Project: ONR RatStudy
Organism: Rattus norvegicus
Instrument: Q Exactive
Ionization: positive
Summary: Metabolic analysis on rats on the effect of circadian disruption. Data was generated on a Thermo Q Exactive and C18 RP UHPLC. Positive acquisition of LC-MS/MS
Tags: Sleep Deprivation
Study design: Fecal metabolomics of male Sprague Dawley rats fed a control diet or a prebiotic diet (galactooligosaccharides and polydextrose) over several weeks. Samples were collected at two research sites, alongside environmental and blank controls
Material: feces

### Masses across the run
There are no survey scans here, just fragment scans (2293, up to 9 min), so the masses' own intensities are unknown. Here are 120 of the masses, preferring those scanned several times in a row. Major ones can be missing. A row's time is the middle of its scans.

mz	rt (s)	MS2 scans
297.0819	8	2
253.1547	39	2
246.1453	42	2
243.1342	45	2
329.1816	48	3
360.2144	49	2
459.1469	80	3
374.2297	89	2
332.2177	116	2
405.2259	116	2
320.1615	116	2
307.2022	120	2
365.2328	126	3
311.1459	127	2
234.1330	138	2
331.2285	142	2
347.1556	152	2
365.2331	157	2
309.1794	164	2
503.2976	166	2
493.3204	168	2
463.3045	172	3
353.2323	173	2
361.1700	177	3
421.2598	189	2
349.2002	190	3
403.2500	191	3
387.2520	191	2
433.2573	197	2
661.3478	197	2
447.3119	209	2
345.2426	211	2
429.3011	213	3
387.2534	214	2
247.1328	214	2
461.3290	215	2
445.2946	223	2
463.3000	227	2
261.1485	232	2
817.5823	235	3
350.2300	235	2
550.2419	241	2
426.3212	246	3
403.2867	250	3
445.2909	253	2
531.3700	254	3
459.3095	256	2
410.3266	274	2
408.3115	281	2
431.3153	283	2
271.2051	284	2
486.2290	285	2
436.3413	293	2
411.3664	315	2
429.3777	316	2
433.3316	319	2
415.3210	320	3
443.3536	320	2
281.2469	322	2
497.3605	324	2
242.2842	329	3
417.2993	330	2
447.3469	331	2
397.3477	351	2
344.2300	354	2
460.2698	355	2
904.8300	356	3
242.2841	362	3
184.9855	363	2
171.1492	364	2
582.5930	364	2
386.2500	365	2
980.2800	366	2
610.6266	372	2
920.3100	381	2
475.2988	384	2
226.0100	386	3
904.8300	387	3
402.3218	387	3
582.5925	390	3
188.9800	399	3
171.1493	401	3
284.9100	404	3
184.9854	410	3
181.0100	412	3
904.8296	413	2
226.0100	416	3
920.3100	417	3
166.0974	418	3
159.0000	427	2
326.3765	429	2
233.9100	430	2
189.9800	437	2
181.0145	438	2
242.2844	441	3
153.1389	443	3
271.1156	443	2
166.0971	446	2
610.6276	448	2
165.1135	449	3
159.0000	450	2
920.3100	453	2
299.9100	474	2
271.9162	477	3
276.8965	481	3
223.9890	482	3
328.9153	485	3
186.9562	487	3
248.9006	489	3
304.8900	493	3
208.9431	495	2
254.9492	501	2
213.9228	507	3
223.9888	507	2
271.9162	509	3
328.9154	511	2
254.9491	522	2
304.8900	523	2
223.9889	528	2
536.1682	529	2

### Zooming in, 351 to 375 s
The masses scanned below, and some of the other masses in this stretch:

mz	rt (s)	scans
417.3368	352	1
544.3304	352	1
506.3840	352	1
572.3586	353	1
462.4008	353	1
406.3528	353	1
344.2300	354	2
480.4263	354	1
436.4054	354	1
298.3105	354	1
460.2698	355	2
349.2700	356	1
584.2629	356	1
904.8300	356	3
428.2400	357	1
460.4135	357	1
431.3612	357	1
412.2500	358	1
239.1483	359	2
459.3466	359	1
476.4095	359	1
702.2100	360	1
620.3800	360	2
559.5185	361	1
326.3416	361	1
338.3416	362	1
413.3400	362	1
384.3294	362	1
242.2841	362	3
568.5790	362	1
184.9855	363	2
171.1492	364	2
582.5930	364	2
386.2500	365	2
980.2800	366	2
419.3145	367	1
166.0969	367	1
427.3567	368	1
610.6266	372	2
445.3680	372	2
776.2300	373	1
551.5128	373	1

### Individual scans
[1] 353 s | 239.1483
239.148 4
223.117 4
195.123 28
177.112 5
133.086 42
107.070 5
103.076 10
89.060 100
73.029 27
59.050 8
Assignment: Likely pentaethylene glycol, OCCOCCOCCOCCOCCO (C10H22O6, [M+H]+). Class: Organooxygen compounds.
Chance of each structure for C10H22O6 [M+H]+:
  pentaethylene glycol, OCCOCCOCCOCCOCCO, p=0.87
  something else, p=0.13
Annotated peaks:
  m/z 59.050 C3H7O+
  m/z 73.029 C3H5O2+
  m/z 89.060 C4H9O2+
  m/z 103.076 C5H11O2+
  m/z 107.070 C4H11O3+
  m/z 133.086 C6H13O3+
  m/z 177.112 C8H17O4+ (loss of C2H6O2)
  m/z 195.123 C8H19O5+ (loss of C2H4O)
  m/z 223.117 C9H19O6+ (loss of CH4)
  m/z 239.148 precursor

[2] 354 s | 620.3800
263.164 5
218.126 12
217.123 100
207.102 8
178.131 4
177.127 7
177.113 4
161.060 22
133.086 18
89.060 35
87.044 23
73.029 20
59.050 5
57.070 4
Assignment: Small ions: 89.060 C4H9O2+, 87.044 C4H7O2+, 73.029 C3H5O2+, 59.050 C3H7O+. Possible markers: 89.060 (polyethylene glycol unit). Formula: undetermined. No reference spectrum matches.

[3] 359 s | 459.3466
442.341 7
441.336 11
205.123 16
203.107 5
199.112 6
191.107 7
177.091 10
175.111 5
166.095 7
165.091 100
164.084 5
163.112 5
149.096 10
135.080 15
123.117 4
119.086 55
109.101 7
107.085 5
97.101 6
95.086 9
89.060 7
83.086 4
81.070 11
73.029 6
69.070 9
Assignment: Composition C29H47O4+; not identified further.
Annotated peaks:
  m/z 69.070 C5H9+
  m/z 73.029 C3H5O2+
  m/z 81.070 C6H9+
  m/z 83.086 C6H11+
  m/z 95.086 C7H11+
  m/z 97.101 C7H13+
  m/z 107.085 C8H11+
  m/z 109.101 C8H13+
  m/z 119.086 C9H11+
  m/z 123.117 C9H15+
  m/z 135.080 C9H11O+
  m/z 149.096 C10H13O+
  m/z 163.112 C11H15O+
  m/z 165.091 C10H13O2+
  m/z 175.111 C12H15O+
  m/z 177.091 C11H13O2+
  m/z 191.107 C12H15O2+
  m/z 199.112 C14H15O+
  m/z 203.107 C13H15O2+
  m/z 205.123 C13H17O2+
  m/z 441.336 C29H45O3+ (loss of H2O)

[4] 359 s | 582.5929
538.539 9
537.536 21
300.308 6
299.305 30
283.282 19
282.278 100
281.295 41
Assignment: Tentative composition C36H76N3O2+.
Chance of each structure for C36H72N2O2 [M+NH4]+:
  N-[2-(hexadecanoylamino)ethyl]octadecanamide, CCCCCCCCCCCCCCCCCC(=O)NCCNC(=O)CCCCCCCCCCCCCCC, p=0.16
  something else, p=0.84
Annotated peaks:
  m/z 281.295 C18H37N2+
  m/z 282.278 C18H36NO+
  m/z 299.305 C18H39N2O+
  m/z 537.536 C34H69N2O2+ (loss of C2H7N)

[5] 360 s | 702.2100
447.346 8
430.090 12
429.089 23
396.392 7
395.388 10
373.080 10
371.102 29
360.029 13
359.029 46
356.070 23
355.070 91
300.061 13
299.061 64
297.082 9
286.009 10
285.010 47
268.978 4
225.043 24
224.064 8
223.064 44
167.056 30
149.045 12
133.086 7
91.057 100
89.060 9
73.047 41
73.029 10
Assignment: Likely siloxane background ion.

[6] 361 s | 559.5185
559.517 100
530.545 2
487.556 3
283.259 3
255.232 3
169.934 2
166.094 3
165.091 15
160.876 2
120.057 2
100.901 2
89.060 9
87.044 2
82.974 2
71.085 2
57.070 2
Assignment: Tentative composition C34H68N2NaO2+. Another ion of the same compound would help confirm this.
Annotated peaks:
  m/z 57.070 C4H9+
  m/z 71.085 C5H11+
  m/z 87.044 C4H7O2+
  m/z 120.057 C8H8O+•
  m/z 165.091 C10H13O2+
  m/z 255.232 C16H31O2+
  m/z 559.517 precursor

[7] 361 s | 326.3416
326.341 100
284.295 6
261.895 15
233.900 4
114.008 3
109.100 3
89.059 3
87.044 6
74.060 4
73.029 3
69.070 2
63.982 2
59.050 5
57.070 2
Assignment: Composition C21H44NO+; not identified further. This scan alone may not settle the call.

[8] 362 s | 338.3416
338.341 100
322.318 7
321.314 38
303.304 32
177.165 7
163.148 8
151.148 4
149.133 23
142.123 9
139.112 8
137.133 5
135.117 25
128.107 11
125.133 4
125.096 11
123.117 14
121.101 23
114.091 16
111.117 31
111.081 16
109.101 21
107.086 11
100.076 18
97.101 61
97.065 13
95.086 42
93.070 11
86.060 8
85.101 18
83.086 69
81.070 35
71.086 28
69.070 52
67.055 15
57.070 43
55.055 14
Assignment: C22H43NO, seen as [M+H]+: FA 22:1 amide. Double-bond position and branching are not determined.
Annotated peaks:
  m/z 55.055 C4H7+
  m/z 57.070 C4H9+
  m/z 67.055 C5H7+
  m/z 69.070 C5H9+
  m/z 71.086 C5H11+
  m/z 81.070 C6H9+
  m/z 83.086 C6H11+
  m/z 85.101 C6H13+
  m/z 86.060 C4H8NO+
  m/z 93.070 C7H9+
  m/z 95.086 C7H11+
  m/z 97.065 C6H9O+
  m/z 97.101 C7H13+
  m/z 100.076 C5H10NO+
  m/z 107.086 C8H11+
  m/z 109.101 C8H13+
  m/z 111.081 C7H11O+
  m/z 111.117 C8H15+
  m/z 114.091 C6H12NO+
  m/z 123.117 C9H15+
  m/z 125.096 C8H13O+
  m/z 125.133 C9H17+
  m/z 128.107 C7H14NO+
  m/z 135.117 C10H15+
  m/z 137.133 C10H17+
  m/z 139.112 C9H15O+
  m/z 142.123 C8H16NO+
  m/z 149.133 C11H17+
  m/z 163.148 C12H19+
  m/z 177.165 C13H21+
  m/z 303.304 C22H39+ (loss of H2O + NH3)
  m/z 321.314 C22H41O+ (loss of NH3)
  m/z 338.341 precursor

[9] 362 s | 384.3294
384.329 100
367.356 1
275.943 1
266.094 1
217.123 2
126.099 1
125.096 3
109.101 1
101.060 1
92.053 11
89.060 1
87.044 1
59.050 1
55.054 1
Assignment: Small ions: 109.101 C8H13+, 89.060 C4H9O2+, 87.044 C4H7O2+, 59.050 C3H7O+. Formula candidates: C23H46NOS+, score 0.10. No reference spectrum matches.

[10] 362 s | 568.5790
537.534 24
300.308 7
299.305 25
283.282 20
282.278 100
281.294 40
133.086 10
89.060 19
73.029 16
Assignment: [M+NH4]+ of C35H70N2O2; a weak lead is N-[2-(hexadecanoylamino)ethyl]heptadecanamide, CCCCCCCCCCCCCCCCC(=O)NCCNC(=O)CCCCCCCCCCCCCCC or something close to it.
Annotated peaks:
  m/z 73.029 C3H5O2+
  m/z 281.294 C18H37N2+
  m/z 282.278 C18H36NO+
  m/z 299.305 C18H39N2O+
  m/z 537.534 C34H69N2O2+ (loss of CH5N)

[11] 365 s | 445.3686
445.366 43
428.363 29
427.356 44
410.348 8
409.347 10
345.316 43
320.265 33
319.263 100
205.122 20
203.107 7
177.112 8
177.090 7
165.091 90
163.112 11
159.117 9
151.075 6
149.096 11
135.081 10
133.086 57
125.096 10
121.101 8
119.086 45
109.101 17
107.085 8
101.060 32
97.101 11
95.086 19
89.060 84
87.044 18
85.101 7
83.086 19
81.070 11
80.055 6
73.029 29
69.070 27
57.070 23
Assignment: Ion C29H49O3+, likely [M+H]+ of C29H48O3; structure open.
Annotated peaks:
  m/z 57.070 C4H9+
  m/z 69.070 C5H9+
  m/z 73.029 C3H5O2+
  m/z 81.070 C6H9+
  m/z 83.086 C6H11+
  m/z 85.101 C6H13+
  m/z 87.044 C4H7O2+
  m/z 95.086 C7H11+
  m/z 97.101 C7H13+
  m/z 101.060 C5H9O2+
  m/z 107.085 C8H11+
  m/z 109.101 C8H13+
  m/z 119.086 C9H11+
  m/z 125.096 C8H13O+
  m/z 135.081 C9H11O+
  m/z 149.096 C10H13O+
  m/z 151.075 C9H11O2+
  m/z 159.117 C12H15+
  m/z 163.112 C11H15O+
  m/z 165.091 C10H13O2+
  m/z 177.090 C11H13O2+
  m/z 203.107 C13H15O2+
  m/z 205.122 C13H17O2+
  m/z 319.263 C21H35O2+
  m/z 345.316 C24H41O+
  m/z 409.347 C29H45O+ (loss of 2 H2O)
  m/z 427.356 C29H47O2+ (loss of H2O)
  m/z 428.363 C29H48O2+•
  m/z 445.366 precursor

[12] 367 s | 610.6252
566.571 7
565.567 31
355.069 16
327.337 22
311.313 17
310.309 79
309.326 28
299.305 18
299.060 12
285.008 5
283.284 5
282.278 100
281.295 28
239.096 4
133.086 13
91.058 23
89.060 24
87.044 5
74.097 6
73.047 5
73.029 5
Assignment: Neutral losses: C2H7N to 565.567. Small ions: 89.060 C4H9O2+, 74.097 C4H12N+. Possible markers: 89.060 (polyethylene glycol unit). Formula: undetermined. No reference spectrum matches.

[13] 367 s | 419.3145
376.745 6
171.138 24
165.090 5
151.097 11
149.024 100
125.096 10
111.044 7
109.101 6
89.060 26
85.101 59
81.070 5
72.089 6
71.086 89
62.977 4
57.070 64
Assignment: Ion C26H43O4+, likely [M+H]+ of C26H42O4; structure open.
Annotated peaks:
  m/z 57.070 C4H9+
  m/z 71.086 C5H11+
  m/z 81.070 C6H9+
  m/z 85.101 C6H13+
  m/z 109.101 C8H13+
  m/z 111.044 C6H7O2+
  m/z 125.096 C8H13O+
  m/z 149.024 C8H5O3+
  m/z 151.097 C6H15O4+
  m/z 165.090 C10H13O2+
  m/z 171.138 C10H19O2+

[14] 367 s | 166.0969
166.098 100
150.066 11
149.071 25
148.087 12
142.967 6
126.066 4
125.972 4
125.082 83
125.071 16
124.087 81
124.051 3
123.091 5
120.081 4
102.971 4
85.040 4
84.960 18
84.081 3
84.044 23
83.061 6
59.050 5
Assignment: Composition C8H12N3O+; not identified further.
Annotated peaks:
  m/z 59.050 C3H7O+
  m/z 83.061 C4H7N2+ (loss of C4H5NO)
  m/z 84.044 C4H6NO+ (loss of C4H6N2)
  m/z 84.081 C5H10N+ (loss of C3H2N2O)
  m/z 85.040 C3H5N2O+ (loss of C5H7N)
  m/z 123.091 C7H11N2+ (loss of HNCO)
  m/z 124.051 C5H6N3O+ (loss of C3H6)
  m/z 124.087 C6H10N3+ (loss of C2H2O)
  m/z 125.071 C6H9N2O+ (loss of C2H3N)
  m/z 126.066 C5H8N3O+ (loss of C3H4)
  m/z 148.087 C8H10N3+ (loss of H2O)
  m/z 149.071 C8H9N2O+ (loss of NH3)
  m/z 150.066 C7H8N3O+ (loss of CH4)
  m/z 166.098 precursor

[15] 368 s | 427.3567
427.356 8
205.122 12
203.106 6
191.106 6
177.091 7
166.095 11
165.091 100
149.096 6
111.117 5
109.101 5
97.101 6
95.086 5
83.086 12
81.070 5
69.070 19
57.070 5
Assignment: Appears at about the same time as scan 11, and together they fit one molecule, C29H48O3, as [M+H]+ there and [M+H-H2O]+ here. The ion is then C29H47O2+.
Chance of each structure for C29H46O2 [M+H]+:
  CC(C)=CCCC(C)=CCCC(C)CCCC1(C)CCc2c(C)c(O)c(C)c(C)c2O1, p=0.49
  something else, p=0.51
Annotated peaks:
  m/z 57.070 C4H9+
  m/z 69.070 C5H9+
  m/z 81.070 C6H9+
  m/z 83.086 C6H11+
  m/z 95.086 C7H11+
  m/z 97.101 C7H13+
  m/z 109.101 C8H13+
  m/z 111.117 C8H15+
  m/z 149.096 C10H13O+
  m/z 165.091 C10H13O2+
  m/z 177.091 C11H13O2+
  m/z 191.106 C12H15O2+
  m/z 203.106 C13H15O2+
  m/z 205.122 C13H17O2+
  m/z 427.356 precursor

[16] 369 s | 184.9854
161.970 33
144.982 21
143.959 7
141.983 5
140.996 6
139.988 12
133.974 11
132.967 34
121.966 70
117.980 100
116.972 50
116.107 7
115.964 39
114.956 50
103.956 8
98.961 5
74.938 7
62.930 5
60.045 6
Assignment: Likely inorganic or metal-containing ion.

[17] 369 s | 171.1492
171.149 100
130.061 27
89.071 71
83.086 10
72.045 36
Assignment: Ion C9H19N2O+, likely [M+H]+ of C9H18N2O; structure open.
Chance of each structure for C9H18N2O [M+H]+:
  3-Cyclohexyl-1,1-dimethylurea, CN(C)C(=O)NC1CCCCC1, p=0.10
  something else, p=0.90
Annotated peaks:
  m/z 72.045 C3H6NO+ (loss of C6H13N)
  m/z 83.086 C6H11+ (loss of C3H8N2O)
  m/z 89.071 C3H9N2O+ (loss of C6H10)
  m/z 171.149 precursor

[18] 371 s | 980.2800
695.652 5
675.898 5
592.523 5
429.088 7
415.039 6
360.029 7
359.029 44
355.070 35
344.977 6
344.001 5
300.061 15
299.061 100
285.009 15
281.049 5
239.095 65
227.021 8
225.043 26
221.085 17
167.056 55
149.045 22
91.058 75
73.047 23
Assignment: Likely siloxane background ion.

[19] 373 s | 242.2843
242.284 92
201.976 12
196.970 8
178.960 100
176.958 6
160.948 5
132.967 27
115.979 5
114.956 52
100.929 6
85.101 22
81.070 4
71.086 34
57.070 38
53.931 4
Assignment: Composition C16H36N+; not identified further. Some main peaks are unassigned, so the spectrum may be mixed.

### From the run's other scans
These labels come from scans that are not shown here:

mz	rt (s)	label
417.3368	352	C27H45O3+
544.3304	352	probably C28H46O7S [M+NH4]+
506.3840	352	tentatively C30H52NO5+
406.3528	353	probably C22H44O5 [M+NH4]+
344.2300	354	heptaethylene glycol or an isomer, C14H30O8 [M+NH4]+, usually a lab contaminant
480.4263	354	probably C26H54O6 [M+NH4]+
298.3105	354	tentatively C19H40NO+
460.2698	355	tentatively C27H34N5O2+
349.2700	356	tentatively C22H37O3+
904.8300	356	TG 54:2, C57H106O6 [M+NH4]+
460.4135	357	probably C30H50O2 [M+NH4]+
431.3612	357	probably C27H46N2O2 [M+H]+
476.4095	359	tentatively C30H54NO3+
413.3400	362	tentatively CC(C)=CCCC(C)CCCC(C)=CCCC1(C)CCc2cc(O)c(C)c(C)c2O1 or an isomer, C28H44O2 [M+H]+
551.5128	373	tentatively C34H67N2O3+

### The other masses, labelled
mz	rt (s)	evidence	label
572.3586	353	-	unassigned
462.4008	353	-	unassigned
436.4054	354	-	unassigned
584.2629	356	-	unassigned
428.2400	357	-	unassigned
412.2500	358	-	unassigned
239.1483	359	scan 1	likely pentaethylene glycol, C10H22O6 [M+H]+, usually a lab contaminant
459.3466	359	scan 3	C29H47O4+
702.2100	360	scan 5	probably a siloxane background ion
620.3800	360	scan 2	unassigned
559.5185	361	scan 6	tentatively C34H68N2NaO2+
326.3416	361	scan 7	probably C21H44NO+
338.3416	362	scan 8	putatively FA 22:1 amide, C22H43NO [M+H]+, usually a lab contaminant
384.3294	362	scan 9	unassigned
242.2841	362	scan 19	probably C16H36N+ (the spectrum may be mixed)
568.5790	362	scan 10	tentatively N-[2-(hexadecanoylamino)ethyl]heptadecanamide or an isomer, C35H70N2O2 [M+NH4]+, usually a lab contaminant
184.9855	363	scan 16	probably an inorganic or metal-containing ion
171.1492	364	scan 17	probably C9H18N2O [M+H]+
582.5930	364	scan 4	tentatively C36H76N3O2+
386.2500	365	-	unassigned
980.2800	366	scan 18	probably a siloxane background ion
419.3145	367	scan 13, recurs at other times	probably C26H42O4 [M+H]+ (perhaps background, or a peak's tail)
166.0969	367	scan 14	C8H12N3O+
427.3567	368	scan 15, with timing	probably [M+H-H2O]+ of the molecule that gives 445.3680 (C29H48O3)
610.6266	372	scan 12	unassigned
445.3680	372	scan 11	probably C29H48O3 [M+H]+
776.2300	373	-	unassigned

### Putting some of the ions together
- At 372 s, 2 masses probably come from one molecule, C29H48O3: 445.3680 [M+H]+ and 427.3567 [M+H-H2O]+.